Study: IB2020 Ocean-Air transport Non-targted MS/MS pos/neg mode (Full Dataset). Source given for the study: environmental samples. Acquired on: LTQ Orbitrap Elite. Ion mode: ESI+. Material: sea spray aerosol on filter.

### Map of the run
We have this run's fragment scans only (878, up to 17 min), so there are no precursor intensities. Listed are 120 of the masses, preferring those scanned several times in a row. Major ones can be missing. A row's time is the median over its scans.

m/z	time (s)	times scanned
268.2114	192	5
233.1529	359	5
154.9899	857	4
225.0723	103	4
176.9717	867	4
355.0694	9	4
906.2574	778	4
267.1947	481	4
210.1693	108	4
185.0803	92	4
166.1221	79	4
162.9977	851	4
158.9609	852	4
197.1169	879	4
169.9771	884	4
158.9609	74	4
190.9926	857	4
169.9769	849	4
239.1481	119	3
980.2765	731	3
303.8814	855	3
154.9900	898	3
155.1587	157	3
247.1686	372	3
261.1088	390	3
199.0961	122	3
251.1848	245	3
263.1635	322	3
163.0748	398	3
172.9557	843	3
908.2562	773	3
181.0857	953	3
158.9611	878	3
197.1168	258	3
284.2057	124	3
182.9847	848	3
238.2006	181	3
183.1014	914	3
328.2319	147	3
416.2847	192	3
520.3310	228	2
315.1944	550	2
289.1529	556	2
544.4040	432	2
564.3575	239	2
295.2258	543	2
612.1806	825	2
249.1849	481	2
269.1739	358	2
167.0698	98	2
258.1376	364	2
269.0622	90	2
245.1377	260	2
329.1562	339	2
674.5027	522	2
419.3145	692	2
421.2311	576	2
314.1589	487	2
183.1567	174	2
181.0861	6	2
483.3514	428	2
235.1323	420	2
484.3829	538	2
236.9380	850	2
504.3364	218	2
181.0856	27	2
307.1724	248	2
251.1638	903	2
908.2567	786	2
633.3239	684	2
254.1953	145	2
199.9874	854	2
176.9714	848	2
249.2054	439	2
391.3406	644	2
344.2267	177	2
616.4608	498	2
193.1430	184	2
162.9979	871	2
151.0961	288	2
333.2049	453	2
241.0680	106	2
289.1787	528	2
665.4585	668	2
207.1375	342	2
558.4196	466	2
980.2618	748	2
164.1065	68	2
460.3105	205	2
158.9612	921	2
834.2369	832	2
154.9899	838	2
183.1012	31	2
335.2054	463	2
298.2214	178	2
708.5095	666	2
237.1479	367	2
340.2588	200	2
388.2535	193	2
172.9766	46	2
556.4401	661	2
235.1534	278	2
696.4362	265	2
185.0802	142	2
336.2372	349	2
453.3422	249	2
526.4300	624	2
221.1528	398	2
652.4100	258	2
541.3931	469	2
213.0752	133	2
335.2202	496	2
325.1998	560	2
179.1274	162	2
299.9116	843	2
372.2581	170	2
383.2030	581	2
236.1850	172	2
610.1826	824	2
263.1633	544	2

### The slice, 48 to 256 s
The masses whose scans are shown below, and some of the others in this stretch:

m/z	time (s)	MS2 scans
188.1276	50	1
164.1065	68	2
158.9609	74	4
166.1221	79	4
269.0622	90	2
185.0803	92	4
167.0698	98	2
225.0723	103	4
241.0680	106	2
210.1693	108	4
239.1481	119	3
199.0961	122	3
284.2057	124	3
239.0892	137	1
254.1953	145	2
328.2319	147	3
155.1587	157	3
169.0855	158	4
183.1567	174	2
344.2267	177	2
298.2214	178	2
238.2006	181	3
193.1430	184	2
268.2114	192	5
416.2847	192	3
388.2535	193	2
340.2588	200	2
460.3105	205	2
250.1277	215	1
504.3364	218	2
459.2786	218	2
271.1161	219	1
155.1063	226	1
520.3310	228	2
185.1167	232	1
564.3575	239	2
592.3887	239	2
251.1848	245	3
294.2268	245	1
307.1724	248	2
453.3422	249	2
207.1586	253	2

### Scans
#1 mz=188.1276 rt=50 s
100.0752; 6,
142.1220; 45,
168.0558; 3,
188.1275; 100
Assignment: Ion C9H18NO3+, likely [M+H]+ of C9H17NO3; structure open. Estimated probability 0.96. Class: Carboxylic acids and derivatives.
Assigned peaks: 100.0752: C5H10NO+ (C4H8O2 lost) | 142.1220: C8H16NO+ (CH2O2 lost) | 188.1275: C9H18NO3+ (precursor)

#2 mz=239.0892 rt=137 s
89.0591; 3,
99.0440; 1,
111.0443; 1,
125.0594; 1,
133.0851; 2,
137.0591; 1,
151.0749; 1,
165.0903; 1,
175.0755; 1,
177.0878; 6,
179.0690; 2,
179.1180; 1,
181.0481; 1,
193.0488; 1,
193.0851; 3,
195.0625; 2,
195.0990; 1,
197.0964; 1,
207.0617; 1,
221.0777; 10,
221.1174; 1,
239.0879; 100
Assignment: Ion C10H16NaO5+, likely [M+Na]+ of C10H16O5; structure open. Estimated probability 0.97.
Assigned peaks: 89.0591: C4H9O2+ (C6H7NaO3 lost) | 99.0440: C5H7O2+ (C5H9NaO3 lost) | 111.0443: C6H7O2+ (C4H9NaO3 lost) | 125.0594: C7H9O2+ (C3H7NaO3 lost) | 133.0851: C6H13O3+ (C4H3NaO2 lost) | 137.0591: C8H9O2+ | 151.0749: C9H11O2+ | 165.0903: C10H13O2+ | 177.0878: C9H14NaO2+ (CH2O3 lost) | 179.0690: C10H11O3+ | 195.0625: C8H12NaO4+ (C2H4O lost) | 195.0990: C9H16NaO3+ (CO2 lost) | 207.0617: C9H12NaO4+ (CH4O lost) | 221.0777: C10H14NaO4+ (H2O lost) | 239.0879: C10H16NaO5+ (precursor)

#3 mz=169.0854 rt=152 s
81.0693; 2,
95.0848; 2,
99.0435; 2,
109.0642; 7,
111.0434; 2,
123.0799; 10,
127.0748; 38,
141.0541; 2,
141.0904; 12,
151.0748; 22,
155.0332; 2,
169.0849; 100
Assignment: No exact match. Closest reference: a known compound, O=C1CCc2ccc(O)cc2O1 ([M+H]+ 165.0546), shifted by +4.0313 (+H4). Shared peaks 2, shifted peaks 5. Ion C9H13O3+, neutral C9H12O3. The formula is firmer than the structure.
Assigned peaks: 123.0799: C8H11O+ (CH2O2 lost) | 127.0748: C7H11O2+ (C2H2O lost) | 141.0904: C8H13O2+ (CO lost) | 151.0748: C9H11O2+ (H2O lost) | 169.0849: C9H13O3+ (precursor)

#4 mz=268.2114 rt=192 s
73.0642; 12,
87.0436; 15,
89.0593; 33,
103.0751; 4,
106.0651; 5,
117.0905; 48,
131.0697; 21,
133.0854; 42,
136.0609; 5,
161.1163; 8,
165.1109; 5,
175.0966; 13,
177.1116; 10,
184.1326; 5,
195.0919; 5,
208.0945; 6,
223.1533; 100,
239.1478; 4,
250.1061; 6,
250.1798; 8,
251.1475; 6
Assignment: Ion C12H30NO5+, likely [M+NH4]+ of C12H26O5; structure open. Estimated probability 0.90. Class: Organooxygen compounds.
Assigned peaks: 73.0642: C4H9O+ | 87.0436: C4H7O2+ | 89.0593: C4H9O2+ | 103.0751: C5H11O2+ | 117.0905: C6H13O2+ | 131.0697: C6H11O3+ | 133.0854: C6H13O3+ | 165.1109: C7H17O4+ (C5H13NO lost) | 184.1326: C10H18NO2+ | 223.1533: C10H23O5+ (C2H7N lost)
Possible structures for C12H26O5 [M+NH4]+ (probability): 3,6,9,12,15-Pentaoxaheptadecane, CCOCCOCCOCCOCCOCC (10%) | other (90%)

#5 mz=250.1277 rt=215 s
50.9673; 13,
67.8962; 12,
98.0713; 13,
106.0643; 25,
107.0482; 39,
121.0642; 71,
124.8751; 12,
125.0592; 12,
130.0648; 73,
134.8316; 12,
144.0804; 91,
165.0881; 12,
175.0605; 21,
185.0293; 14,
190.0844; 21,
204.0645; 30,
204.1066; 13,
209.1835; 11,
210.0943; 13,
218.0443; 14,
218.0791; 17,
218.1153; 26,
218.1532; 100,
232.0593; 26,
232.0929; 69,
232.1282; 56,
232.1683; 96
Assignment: Composition C10H20NO6+; not identified further. A better scan would help confirm this.

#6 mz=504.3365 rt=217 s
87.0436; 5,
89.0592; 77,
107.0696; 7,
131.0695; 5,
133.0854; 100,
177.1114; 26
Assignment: [M+NH4]+ of C22H46O11; best candidate, uncertain: CCOCCOCCOCCOCCOCCOCCOCCOCCOCCOCCO. Estimated probability 0.64. Class: Organooxygen compounds.
Assigned peaks: 87.0436: C4H7O2+ | 89.0592: C4H9O2+ | 107.0696: C4H11O3+ | 131.0695: C6H11O3+ | 133.0854: C6H13O3+ | 177.1114: C8H17O4+
Possible structures for C22H46O11 [M+NH4]+ (probability): CCOCCOCCOCCOCCOCCOCCOCCOCCOCCOCCO (64%) | OCCOCCOCCOCCOCCCCOCCOCCOCCOCCOCCO (3%) | other (33%)

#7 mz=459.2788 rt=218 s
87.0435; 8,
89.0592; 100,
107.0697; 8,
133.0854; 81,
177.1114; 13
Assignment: [M+H]+ of C20H42O11, probably decaethylene glycol, OCCOCCOCCOCCOCCOCCOCCOCCOCCOCCO. Estimated probability 0.72. Class: Organooxygen compounds.
Assigned peaks: 87.0435: C4H7O2+ | 89.0592: C4H9O2+ | 107.0697: C4H11O3+ | 133.0854: C6H13O3+ | 177.1114: C8H17O4+
Possible structures for C20H42O11 [M+H]+ (probability): decaethylene glycol, OCCOCCOCCOCCOCCOCCOCCOCCOCCOCCO (72%) | other (28%)

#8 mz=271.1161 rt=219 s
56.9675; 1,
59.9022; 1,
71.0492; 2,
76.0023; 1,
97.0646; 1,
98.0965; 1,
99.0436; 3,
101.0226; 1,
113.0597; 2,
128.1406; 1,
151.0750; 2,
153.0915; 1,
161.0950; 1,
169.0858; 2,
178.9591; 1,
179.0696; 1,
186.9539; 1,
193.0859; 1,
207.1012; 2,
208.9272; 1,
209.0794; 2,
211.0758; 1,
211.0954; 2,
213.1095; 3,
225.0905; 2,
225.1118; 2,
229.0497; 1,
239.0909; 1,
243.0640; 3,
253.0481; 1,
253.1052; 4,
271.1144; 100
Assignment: Neutral losses: H2O to 253.1052, CH4O to 239.0909, C2H4O2 to 211.0954, CH2O2 + H2O to 207.1012. Low-mass fragments fit 169.0858 C9H13O3+, 161.0950 C11H13O+, 151.0750 C9H11O2+, 113.0597 C6H9O2+, 101.0226 C4H5O3+, 99.0436 C5H7O2+, 98.0965 C6H12N+, 97.0646 C6H9O+, 71.0492 C4H7O+.

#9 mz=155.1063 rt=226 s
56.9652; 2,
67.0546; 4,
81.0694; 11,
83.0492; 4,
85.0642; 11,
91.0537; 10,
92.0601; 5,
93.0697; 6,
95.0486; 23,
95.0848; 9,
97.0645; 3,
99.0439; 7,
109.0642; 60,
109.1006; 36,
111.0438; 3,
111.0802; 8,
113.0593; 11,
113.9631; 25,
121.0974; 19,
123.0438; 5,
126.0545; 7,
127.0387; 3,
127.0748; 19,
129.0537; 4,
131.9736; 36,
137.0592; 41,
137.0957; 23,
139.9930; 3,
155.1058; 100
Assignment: Composition C9H15O2+; not identified further. Estimated probability 0.99.
Assigned peaks: 67.0546: C5H7+ (C4H8O2 lost) | 81.0694: C6H9+ (C3H6O2 lost) | 83.0492: C5H7O+ (C4H8O lost) | 85.0642: C5H9O+ (C4H6O lost) | 91.0537: C7H7+ | 93.0697: C7H9+ (C2H6O2 lost) | 95.0486: C6H7O+ (C3H8O lost) | 95.0848: C7H11+ (C2H4O2 lost) | 97.0645: C6H9O+ (C3H6O lost) | 99.0439: C5H7O2+ (C4H8 lost) | 109.0642: C7H9O+ (C2H6O lost) | 109.1006: C8H13+ (CH2O2 lost) | 111.0438: C6H7O2+ (C3H8 lost) | 111.0802: C7H11O+ (C2H4O lost) | 113.0593: C6H9O2+ (C3H6 lost) | 127.0748: C7H11O2+ (C2H4 lost) | 137.0957: C9H13O+ (H2O lost) | 155.1058: C9H15O2+ (precursor)

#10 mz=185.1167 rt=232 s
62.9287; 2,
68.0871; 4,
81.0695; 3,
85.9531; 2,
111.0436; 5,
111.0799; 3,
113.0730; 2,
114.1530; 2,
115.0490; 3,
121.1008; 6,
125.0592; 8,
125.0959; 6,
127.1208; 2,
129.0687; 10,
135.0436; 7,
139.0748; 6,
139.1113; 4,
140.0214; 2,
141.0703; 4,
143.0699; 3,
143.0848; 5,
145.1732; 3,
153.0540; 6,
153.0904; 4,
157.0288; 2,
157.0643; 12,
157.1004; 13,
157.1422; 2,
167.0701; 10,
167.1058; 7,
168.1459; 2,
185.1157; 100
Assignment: Ion C10H17O3+, likely [M+H]+ of C10H16O3; structure open.

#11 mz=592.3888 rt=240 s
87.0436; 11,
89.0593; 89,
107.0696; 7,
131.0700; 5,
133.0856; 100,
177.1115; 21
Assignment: Ion C26H58NO13+, likely [M+NH4]+ of C26H54O13; structure open. Estimated probability 0.76. Class: Organooxygen compounds.
Assigned peaks: 87.0436: C4H7O2+ | 89.0593: C4H9O2+ | 107.0696: C4H11O3+ | 131.0700: C6H11O3+ | 133.0856: C6H13O3+ | 177.1115: C8H17O4+
Possible structures for C26H54O13 [M+NH4]+ (probability): CCOCCOCCOCCOCCOCCOCCOCCOCCOCCOCCOCCOCCO (43%) | OCCOCCOCCOCCOCCOCCCCOCCOCCOCCOCCOCCOCCO (5%) | other (52%)

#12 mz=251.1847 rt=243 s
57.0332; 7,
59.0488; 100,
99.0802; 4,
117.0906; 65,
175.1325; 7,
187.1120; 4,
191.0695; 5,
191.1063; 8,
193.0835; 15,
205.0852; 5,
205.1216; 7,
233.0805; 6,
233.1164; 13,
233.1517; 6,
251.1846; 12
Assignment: [M+H]+ of C12H26O5; a weak lead is Tetrapropylene glycol, CC(O)COC(C)COC(C)COC(C)CO or something close to it. Estimated probability 0.51. Class: Organooxygen compounds.
Assigned peaks: 57.0332: C3H5O+ | 59.0488: C3H7O+ (C9H20O4 lost) | 99.0802: C6H11O+ | 117.0906: C6H13O2+ (C6H14O3 lost) | 175.1325: C9H19O3+ (C3H8O2 lost) | 251.1846: C12H27O5+ (precursor)
Possible structures for C12H26O5 [M+H]+ (probability): Tetrapropylene glycol, CC(O)COC(C)COC(C)COC(C)CO (26%) | CC(O)COCC(C)OC(C)COCC(C)O (11%) | other (63%)

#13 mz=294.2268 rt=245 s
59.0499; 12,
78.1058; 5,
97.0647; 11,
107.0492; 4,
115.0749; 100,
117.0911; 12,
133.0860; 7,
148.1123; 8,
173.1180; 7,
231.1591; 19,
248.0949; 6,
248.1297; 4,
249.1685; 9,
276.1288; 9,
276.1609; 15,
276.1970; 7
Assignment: Ion C14H32NO5+, likely [M+NH4]+ of C14H28O5; structure open. Estimated probability 0.93.
Assigned peaks: 59.0499: C3H7O+ | 97.0647: C6H9O+ | 107.0492: C7H7O+ | 115.0749: C6H11O2+ | 117.0911: C6H13O2+ (C8H19NO3 lost) | 133.0860: C6H13O3+ (C8H19NO2 lost) | 231.1591: C12H23O4+ | 249.1685: C12H25O5+ (C2H7N lost)

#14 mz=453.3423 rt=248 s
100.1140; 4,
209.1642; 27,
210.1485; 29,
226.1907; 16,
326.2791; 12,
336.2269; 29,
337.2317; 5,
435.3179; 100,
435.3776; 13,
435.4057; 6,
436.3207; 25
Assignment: Tentative composition C24H45N4O4+.

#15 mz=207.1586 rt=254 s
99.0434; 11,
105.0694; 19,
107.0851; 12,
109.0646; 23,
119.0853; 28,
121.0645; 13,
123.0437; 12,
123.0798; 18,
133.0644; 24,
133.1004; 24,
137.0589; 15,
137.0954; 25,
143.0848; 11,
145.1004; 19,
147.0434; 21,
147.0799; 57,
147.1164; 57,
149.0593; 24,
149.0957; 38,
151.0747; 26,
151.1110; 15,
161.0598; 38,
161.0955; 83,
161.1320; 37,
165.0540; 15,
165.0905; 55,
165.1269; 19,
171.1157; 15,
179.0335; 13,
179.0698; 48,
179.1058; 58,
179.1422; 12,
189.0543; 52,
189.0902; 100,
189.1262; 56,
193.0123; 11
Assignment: Composition C10H23O4+; not identified further. A better scan would help confirm this.

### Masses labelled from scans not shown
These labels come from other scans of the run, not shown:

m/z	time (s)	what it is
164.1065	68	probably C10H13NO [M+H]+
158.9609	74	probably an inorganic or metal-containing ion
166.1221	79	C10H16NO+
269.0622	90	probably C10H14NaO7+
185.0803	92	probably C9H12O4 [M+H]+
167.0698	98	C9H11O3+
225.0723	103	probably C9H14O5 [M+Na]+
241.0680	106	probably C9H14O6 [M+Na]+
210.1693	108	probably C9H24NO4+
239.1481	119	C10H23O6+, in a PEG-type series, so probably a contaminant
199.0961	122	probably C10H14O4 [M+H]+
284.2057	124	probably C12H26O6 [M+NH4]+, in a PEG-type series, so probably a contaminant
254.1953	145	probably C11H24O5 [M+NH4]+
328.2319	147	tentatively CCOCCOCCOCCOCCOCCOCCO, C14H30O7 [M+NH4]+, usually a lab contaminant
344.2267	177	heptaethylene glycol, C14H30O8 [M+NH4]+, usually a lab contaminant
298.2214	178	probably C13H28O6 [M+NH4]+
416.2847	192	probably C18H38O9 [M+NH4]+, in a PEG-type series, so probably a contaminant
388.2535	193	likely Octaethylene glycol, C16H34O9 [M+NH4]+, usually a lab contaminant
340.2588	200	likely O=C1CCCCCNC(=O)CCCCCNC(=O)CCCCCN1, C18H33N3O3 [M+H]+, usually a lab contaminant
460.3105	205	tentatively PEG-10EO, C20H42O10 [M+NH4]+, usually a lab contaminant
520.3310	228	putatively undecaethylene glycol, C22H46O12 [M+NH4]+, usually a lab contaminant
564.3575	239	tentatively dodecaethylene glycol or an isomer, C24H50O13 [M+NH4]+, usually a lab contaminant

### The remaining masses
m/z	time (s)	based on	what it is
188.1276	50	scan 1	probably C9H17NO3 [M+H]+
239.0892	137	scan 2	probably C10H16O5 [M+Na]+
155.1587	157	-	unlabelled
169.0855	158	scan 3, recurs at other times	probably C9H12O3 [M+H]+ (perhaps background, or a peak's tail)
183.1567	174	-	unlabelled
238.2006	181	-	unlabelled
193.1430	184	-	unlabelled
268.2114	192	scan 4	probably C12H26O5 [M+NH4]+
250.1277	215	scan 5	probably C10H20NO6+
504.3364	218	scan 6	tentatively CCOCCOCCOCCOCCOCCOCCOCCOCCOCCOCCO, C22H46O11 [M+NH4]+, usually a lab contaminant
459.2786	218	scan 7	likely decaethylene glycol, C20H42O11 [M+H]+, usually a lab contaminant
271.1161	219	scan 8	unlabelled
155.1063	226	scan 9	C9H15O2+
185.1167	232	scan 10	probably C10H16O3 [M+H]+
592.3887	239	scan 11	probably C26H54O13 [M+NH4]+, in a PEG-type series, so probably a contaminant
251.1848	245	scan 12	tentatively Tetrapropylene glycol or an isomer, C12H26O5 [M+H]+, usually a lab contaminant
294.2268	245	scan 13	probably C14H28O5 [M+NH4]+
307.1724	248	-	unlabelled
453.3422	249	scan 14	tentatively C24H45N4O4+
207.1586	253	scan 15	probably C10H23O4+